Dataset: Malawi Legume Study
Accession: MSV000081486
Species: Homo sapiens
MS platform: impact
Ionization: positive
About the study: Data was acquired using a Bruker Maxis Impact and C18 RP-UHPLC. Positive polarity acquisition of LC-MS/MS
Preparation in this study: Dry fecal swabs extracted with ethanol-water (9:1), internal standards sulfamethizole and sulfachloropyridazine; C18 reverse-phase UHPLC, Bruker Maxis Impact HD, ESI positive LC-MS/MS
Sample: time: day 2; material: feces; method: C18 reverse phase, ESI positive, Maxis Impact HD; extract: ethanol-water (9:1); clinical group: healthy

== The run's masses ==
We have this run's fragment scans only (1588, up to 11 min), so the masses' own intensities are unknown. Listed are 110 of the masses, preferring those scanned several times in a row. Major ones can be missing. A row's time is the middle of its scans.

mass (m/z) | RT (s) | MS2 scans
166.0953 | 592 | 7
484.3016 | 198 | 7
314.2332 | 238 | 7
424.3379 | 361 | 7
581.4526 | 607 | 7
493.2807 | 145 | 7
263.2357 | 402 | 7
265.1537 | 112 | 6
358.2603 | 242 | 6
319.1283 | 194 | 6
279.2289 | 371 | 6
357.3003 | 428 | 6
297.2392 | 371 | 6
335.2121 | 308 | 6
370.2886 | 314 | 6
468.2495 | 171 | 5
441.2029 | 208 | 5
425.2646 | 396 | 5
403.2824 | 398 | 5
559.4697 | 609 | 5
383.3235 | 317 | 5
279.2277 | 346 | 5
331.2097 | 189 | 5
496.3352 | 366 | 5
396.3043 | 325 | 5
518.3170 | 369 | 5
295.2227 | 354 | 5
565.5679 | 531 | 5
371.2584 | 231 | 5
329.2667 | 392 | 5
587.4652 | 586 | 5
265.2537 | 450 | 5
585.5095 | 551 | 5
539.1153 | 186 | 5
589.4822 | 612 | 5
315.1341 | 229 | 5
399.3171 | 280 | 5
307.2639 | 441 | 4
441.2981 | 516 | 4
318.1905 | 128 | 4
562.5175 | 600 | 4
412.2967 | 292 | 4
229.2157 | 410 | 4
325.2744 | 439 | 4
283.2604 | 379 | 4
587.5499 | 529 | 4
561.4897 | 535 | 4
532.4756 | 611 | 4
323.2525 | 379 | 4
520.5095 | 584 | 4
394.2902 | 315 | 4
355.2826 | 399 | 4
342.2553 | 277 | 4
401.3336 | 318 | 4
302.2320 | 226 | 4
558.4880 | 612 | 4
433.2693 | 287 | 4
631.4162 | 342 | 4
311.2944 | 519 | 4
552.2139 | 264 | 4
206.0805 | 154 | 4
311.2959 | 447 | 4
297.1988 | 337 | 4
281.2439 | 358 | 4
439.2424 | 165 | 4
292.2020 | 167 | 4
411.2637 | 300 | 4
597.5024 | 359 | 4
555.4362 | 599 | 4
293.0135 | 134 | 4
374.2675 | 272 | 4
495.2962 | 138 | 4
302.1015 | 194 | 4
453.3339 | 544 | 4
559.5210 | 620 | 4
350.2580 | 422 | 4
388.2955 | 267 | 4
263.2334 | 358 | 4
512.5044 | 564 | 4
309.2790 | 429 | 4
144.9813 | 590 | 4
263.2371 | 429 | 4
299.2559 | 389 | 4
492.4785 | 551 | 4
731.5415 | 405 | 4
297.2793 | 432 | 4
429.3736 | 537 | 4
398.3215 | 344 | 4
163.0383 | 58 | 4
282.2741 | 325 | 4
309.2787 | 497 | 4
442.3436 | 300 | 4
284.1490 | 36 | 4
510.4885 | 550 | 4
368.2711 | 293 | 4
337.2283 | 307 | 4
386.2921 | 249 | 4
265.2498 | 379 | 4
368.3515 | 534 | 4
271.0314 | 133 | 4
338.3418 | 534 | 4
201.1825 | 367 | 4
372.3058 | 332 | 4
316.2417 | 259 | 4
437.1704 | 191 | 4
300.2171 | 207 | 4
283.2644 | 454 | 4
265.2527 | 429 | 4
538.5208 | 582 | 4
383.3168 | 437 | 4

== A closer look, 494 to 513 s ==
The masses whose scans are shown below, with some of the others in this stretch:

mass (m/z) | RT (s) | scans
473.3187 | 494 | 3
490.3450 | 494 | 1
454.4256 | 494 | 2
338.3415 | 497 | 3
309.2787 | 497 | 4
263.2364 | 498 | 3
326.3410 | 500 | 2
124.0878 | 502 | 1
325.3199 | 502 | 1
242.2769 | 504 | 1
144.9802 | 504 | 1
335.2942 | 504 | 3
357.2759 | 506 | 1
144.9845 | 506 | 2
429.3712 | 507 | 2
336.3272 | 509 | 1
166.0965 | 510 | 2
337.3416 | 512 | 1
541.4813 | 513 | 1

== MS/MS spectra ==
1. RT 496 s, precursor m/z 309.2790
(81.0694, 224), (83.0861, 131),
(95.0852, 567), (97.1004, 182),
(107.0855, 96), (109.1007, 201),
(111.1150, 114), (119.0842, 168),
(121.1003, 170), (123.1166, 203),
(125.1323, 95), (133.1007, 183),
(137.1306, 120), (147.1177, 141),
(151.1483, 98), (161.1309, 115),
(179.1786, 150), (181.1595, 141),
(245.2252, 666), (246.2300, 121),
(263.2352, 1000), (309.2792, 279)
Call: A weak lead: FA 18:2 ethyl ester, C20H36O2, [M+H]+.
Peaks: 81.0694 = C6H9+; 83.0861 = C6H11+; 95.0852 = C7H11+; 97.1004 = C7H13+; 107.0855 = C8H11+; 109.1007 = C8H13+; 119.0842 = C9H11+; 121.1003 = C9H13+; 123.1166 = C9H15+; 125.1323 = C9H17+; 133.1007 = C10H13+; 151.1483 = C11H19+; 179.1786 = C13H23+; 245.2252 = C18H29+; 263.2352 = C18H31O+ (C2H6O lost); 309.2792 = precursor

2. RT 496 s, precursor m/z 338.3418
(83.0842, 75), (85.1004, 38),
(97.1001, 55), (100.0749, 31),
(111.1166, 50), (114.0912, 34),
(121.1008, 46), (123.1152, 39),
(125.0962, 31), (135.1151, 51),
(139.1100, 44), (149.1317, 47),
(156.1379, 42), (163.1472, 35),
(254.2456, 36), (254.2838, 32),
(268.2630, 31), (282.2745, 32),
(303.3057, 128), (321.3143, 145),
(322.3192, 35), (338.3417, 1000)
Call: Likely formula C22H43NO ([M+H]+, ion C22H44NO+). Likely class: Fatty Acyls.
Peaks: 83.0842 = C6H11+; 85.1004 = C6H13+; 97.1001 = C7H13+; 100.0749 = C5H10NO+; 111.1166 = C8H15+; 114.0912 = C6H12NO+; 121.1008 = C9H13+; 125.0962 = C8H13O+; 149.1317 = C11H17+; 156.1379 = C9H18NO+; 163.1472 = C12H19+; 254.2456 = C16H32NO+ (C6H12 lost); 254.2838 = C17H36N+ (C5H8O lost); 268.2630 = C17H34NO+ (C5H10 lost); 321.3143 = C22H41O+ (NH3 lost); 338.3417 = precursor

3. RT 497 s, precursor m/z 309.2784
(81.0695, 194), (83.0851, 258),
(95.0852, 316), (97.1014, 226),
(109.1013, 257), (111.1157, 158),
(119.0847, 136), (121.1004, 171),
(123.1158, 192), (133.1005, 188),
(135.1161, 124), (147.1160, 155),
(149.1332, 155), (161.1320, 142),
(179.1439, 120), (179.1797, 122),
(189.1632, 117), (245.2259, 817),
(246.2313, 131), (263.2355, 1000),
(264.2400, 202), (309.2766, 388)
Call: A weak lead: FA 18:2 ethyl ester, C20H36O2, [M+H]+.
Peaks: 81.0695 = C6H9+; 83.0851 = C6H11+; 95.0852 = C7H11+; 97.1014 = C7H13+; 109.1013 = C8H13+; 111.1157 = C8H15+; 119.0847 = C9H11+; 121.1004 = C9H13+; 123.1158 = C9H15+; 133.1005 = C10H13+; 135.1161 = C10H15+; 147.1160 = C11H15+; 161.1320 = C12H17+; 179.1797 = C13H23+; 245.2259 = C18H29+; 263.2355 = C18H31O+ (C2H6O lost); 309.2766 = precursor

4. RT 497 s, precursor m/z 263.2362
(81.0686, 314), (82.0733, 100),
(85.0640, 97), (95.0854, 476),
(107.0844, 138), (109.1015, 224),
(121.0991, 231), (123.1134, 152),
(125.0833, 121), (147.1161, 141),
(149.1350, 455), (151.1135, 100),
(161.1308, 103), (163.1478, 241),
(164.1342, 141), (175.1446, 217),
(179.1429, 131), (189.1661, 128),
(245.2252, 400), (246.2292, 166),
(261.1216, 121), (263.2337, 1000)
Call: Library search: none. No confident formula. Neutral losses: H2O to 245.2252. Low-mass fragments fit 163.1478 C12H19+, 147.1161 C11H15+, 109.1015 C8H13+, 107.0844 C8H11+, 95.0854 C7H11+.

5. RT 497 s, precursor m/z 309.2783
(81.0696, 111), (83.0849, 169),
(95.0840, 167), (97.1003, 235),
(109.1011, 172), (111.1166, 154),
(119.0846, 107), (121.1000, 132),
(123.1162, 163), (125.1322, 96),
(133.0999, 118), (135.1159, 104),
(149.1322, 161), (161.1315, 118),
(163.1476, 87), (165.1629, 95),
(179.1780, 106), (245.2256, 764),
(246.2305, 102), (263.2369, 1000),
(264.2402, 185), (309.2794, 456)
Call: A weak lead: FA 18:2 ethyl ester, C20H36O2, [M+H]+.
Peaks: 81.0696 = C6H9+; 83.0849 = C6H11+; 97.1003 = C7H13+; 109.1011 = C8H13+; 111.1166 = C8H15+; 119.0846 = C9H11+; 121.1000 = C9H13+; 123.1162 = C9H15+; 125.1322 = C9H17+; 133.0999 = C10H13+; 135.1159 = C10H15+; 149.1322 = C11H17+; 161.1315 = C12H17+; 163.1476 = C12H19+; 165.1629 = C12H21+; 179.1780 = C13H23+; 245.2256 = C18H29+; 263.2369 = C18H31O+ (C2H6O lost); 309.2794 = precursor

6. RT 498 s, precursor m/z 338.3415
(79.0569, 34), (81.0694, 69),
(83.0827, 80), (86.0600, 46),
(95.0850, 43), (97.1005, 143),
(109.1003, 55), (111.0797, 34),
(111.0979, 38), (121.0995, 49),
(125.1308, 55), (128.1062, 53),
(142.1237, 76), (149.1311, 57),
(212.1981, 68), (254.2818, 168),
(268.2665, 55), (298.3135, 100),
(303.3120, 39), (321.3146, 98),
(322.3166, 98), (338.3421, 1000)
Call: A weak lead: FA 22:1 amide, C22H43NO, [M+H]+.

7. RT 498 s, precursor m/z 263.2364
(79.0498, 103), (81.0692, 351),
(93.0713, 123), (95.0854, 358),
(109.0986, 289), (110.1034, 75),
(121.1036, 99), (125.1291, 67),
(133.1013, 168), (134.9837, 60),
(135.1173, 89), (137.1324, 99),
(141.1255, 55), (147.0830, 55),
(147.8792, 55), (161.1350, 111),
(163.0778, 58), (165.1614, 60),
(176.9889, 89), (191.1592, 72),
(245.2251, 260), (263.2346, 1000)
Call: Composition C18H31O+; not identified further.

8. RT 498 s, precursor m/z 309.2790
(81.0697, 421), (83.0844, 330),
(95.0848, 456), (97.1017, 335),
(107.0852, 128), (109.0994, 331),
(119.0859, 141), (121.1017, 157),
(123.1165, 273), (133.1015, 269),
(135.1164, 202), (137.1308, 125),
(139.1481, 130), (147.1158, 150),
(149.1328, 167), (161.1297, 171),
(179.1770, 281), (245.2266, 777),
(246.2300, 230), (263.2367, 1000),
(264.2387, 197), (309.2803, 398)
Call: A weak lead: FA 18:2 ethyl ester, C20H36O2, [M+H]+.
Peaks: 81.0697 = C6H9+; 83.0844 = C6H11+; 95.0848 = C7H11+; 97.1017 = C7H13+; 107.0852 = C8H11+; 119.0859 = C9H11+; 121.1017 = C9H13+; 123.1165 = C9H15+; 133.1015 = C10H13+; 135.1164 = C10H15+; 139.1481 = C10H19+; 147.1158 = C11H15+; 149.1328 = C11H17+; 245.2266 = C18H29+; 263.2367 = C18H31O+ (C2H6O lost); 309.2803 = precursor

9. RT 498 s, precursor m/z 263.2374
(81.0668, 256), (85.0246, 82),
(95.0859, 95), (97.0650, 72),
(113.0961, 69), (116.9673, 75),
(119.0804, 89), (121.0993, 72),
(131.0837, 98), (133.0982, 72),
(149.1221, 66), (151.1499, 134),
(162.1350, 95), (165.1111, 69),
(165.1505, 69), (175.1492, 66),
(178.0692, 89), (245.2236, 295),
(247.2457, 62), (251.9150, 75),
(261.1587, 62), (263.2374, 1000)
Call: Tentative composition C18H31O+.

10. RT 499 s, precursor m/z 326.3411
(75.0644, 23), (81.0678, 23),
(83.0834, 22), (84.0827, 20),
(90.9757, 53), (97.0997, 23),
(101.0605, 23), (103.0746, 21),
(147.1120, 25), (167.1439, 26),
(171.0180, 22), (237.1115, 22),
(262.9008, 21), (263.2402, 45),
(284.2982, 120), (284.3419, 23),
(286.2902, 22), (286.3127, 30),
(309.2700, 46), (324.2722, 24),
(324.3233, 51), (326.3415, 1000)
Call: Tentative composition C21H44NO+. This scan alone may not settle the call.

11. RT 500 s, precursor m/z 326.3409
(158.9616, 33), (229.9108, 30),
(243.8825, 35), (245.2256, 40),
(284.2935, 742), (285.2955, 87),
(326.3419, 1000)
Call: Likely formula C21H43NO ([M+H]+, ion C21H44NO+).
Peaks: 284.2935 = C18H38NO+ (C3H6 lost); 326.3419 = precursor
Ranked candidates for C21H43NO [M+H]+: N-propyloctadecanamide, CCCCCCCCCCCCCCCCCC(=O)NCCC (14%); none of these (86%)

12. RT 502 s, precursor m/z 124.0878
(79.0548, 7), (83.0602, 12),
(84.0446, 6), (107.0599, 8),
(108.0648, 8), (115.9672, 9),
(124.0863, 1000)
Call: Composition C6H10N3+; not identified further.

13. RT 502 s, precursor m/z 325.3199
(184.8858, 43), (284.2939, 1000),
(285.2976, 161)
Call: Tentative composition C20H41N2O+. This scan alone may not settle the call.
Peaks: 284.2939 = C18H38NO+ (C2H3N lost)

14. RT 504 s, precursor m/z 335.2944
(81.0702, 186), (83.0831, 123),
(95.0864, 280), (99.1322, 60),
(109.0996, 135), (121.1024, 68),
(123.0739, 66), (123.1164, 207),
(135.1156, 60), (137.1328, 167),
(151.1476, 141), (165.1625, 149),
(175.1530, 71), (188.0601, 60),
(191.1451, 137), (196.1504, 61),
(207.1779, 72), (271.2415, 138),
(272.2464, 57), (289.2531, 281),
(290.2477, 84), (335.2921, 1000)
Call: A weak lead: FA 20:3 ethyl ester, C22H38O2, [M+H]+.

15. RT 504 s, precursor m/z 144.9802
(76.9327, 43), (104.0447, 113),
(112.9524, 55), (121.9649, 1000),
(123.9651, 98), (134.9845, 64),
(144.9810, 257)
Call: Reads as inorganic or metal-containing ion. This scan alone may not settle the call.

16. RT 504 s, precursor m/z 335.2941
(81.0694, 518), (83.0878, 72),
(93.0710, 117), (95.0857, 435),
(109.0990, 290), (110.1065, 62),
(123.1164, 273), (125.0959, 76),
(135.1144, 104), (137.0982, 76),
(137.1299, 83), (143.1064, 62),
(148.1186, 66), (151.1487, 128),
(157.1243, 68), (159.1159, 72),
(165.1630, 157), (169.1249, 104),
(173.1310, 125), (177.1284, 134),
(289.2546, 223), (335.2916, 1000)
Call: Likely the lipid FA 20:3 ethyl ester (C22H38O2, [M+H]+).
Peaks: 81.0694 = C6H9+; 95.0857 = C7H11+; 123.1164 = C9H15+; 125.0959 = C8H13O+; 143.1064 = C8H15O2+; 151.1487 = C11H19+; 159.1159 = C12H15+; 165.1630 = C12H21+; 173.1310 = C13H17+; 335.2916 = precursor

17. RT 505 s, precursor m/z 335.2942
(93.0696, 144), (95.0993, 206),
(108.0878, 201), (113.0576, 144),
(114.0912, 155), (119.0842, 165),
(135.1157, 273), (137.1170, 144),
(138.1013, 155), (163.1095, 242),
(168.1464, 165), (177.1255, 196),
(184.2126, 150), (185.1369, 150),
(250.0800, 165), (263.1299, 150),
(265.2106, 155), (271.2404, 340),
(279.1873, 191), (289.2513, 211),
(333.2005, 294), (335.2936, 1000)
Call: Tentative composition C22H39O2+. Some main peaks are unassigned, so the spectrum may be mixed.

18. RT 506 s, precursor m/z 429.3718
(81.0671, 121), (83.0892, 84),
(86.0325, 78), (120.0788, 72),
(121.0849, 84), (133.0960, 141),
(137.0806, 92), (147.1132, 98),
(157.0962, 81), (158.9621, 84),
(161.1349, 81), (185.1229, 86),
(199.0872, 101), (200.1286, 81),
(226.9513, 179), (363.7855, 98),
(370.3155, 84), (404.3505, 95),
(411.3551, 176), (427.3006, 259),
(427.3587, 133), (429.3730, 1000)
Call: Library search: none. No confident formula. Low-mass fragments fit 133.0960 C5H13N2O2+, 121.0849 C5H13O3+.

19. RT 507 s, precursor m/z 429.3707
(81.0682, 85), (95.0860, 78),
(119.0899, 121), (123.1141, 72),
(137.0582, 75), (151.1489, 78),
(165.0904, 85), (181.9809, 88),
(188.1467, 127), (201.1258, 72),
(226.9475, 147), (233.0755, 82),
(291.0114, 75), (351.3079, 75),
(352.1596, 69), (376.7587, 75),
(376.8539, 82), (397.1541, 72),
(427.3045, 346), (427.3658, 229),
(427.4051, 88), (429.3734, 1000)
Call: Tentative composition C29H49O2+. This scan alone may not settle the call.

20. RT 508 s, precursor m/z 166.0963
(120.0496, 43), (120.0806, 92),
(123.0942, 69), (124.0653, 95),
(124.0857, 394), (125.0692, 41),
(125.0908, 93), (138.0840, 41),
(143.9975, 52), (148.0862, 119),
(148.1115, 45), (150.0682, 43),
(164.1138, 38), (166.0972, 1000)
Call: Tentative composition C8H12N3O+. This scan alone may not settle the call.

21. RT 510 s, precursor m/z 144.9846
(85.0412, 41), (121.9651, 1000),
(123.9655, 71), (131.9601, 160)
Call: Reads as inorganic or metal-containing ion. This scan alone may not settle the call.

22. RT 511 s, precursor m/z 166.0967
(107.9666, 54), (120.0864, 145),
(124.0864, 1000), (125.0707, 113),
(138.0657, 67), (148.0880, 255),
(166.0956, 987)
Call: Likely formula C8H11N3O ([M+H]+, ion C8H12N3O+).
Peaks: 124.0864 = C6H10N3+ (C2H2O lost); 125.0707 = C6H9N2O+ (C2H3N lost); 138.0657 = C6H8N3O+ (C2H4 lost); 166.0956 = precursor
Ranked candidates for C8H11N3O [M+H]+: CC(=O)Nc1ccc(C)c(N)n1 (in silico) (8%); CC(=O)Nc1cc(C)cc(N)n1 (in silico) (4%); CC(=O)Nc1nc(N)ccc1C (in silico) (3%); none of these (85%)

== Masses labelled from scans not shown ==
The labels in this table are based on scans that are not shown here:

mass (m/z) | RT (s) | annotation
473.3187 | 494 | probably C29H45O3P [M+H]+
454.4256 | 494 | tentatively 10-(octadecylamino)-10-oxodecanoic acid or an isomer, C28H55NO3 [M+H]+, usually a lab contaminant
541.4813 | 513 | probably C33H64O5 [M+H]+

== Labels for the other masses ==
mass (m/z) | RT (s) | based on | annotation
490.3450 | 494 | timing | probably [M+NH4]+ of the molecule that gives 473.3187 (C29H45O3P)
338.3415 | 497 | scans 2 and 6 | tentatively FA 22:1 amide, C22H43NO [M+H]+, usually a lab contaminant
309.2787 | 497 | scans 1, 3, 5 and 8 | tentatively FA 18:2 ethyl ester, C20H36O2 [M+H]+
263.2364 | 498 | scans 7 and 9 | probably C18H31O+
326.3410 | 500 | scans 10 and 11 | probably C21H43NO [M+H]+
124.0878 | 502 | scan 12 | probably C6H10N3+
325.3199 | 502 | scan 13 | tentatively C20H41N2O+
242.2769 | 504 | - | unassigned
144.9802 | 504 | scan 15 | probably an inorganic or metal-containing ion
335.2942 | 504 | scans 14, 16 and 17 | likely FA 20:3 ethyl ester, C22H38O2 [M+H]+
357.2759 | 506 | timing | probably [M+Na]+ of the molecule that gives 335.2942 (likely FA 20:3 ethyl ester)
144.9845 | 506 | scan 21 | probably an inorganic or metal-containing ion
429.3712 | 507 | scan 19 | tentatively C29H49O2+
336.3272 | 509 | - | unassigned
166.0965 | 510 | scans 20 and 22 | probably C8H11N3O [M+H]+
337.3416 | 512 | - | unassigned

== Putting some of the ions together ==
- At 494 s, 2 masses probably come from one molecule, C29H45O3P: 473.3187 [M+H]+ and 490.3450 [M+NH4]+.
- At 504 s, 2 masses probably come from one molecule, likely FA 20:3 ethyl ester (C22H38O2): 335.2942 [M+H]+ and 357.2759 [M+Na]+.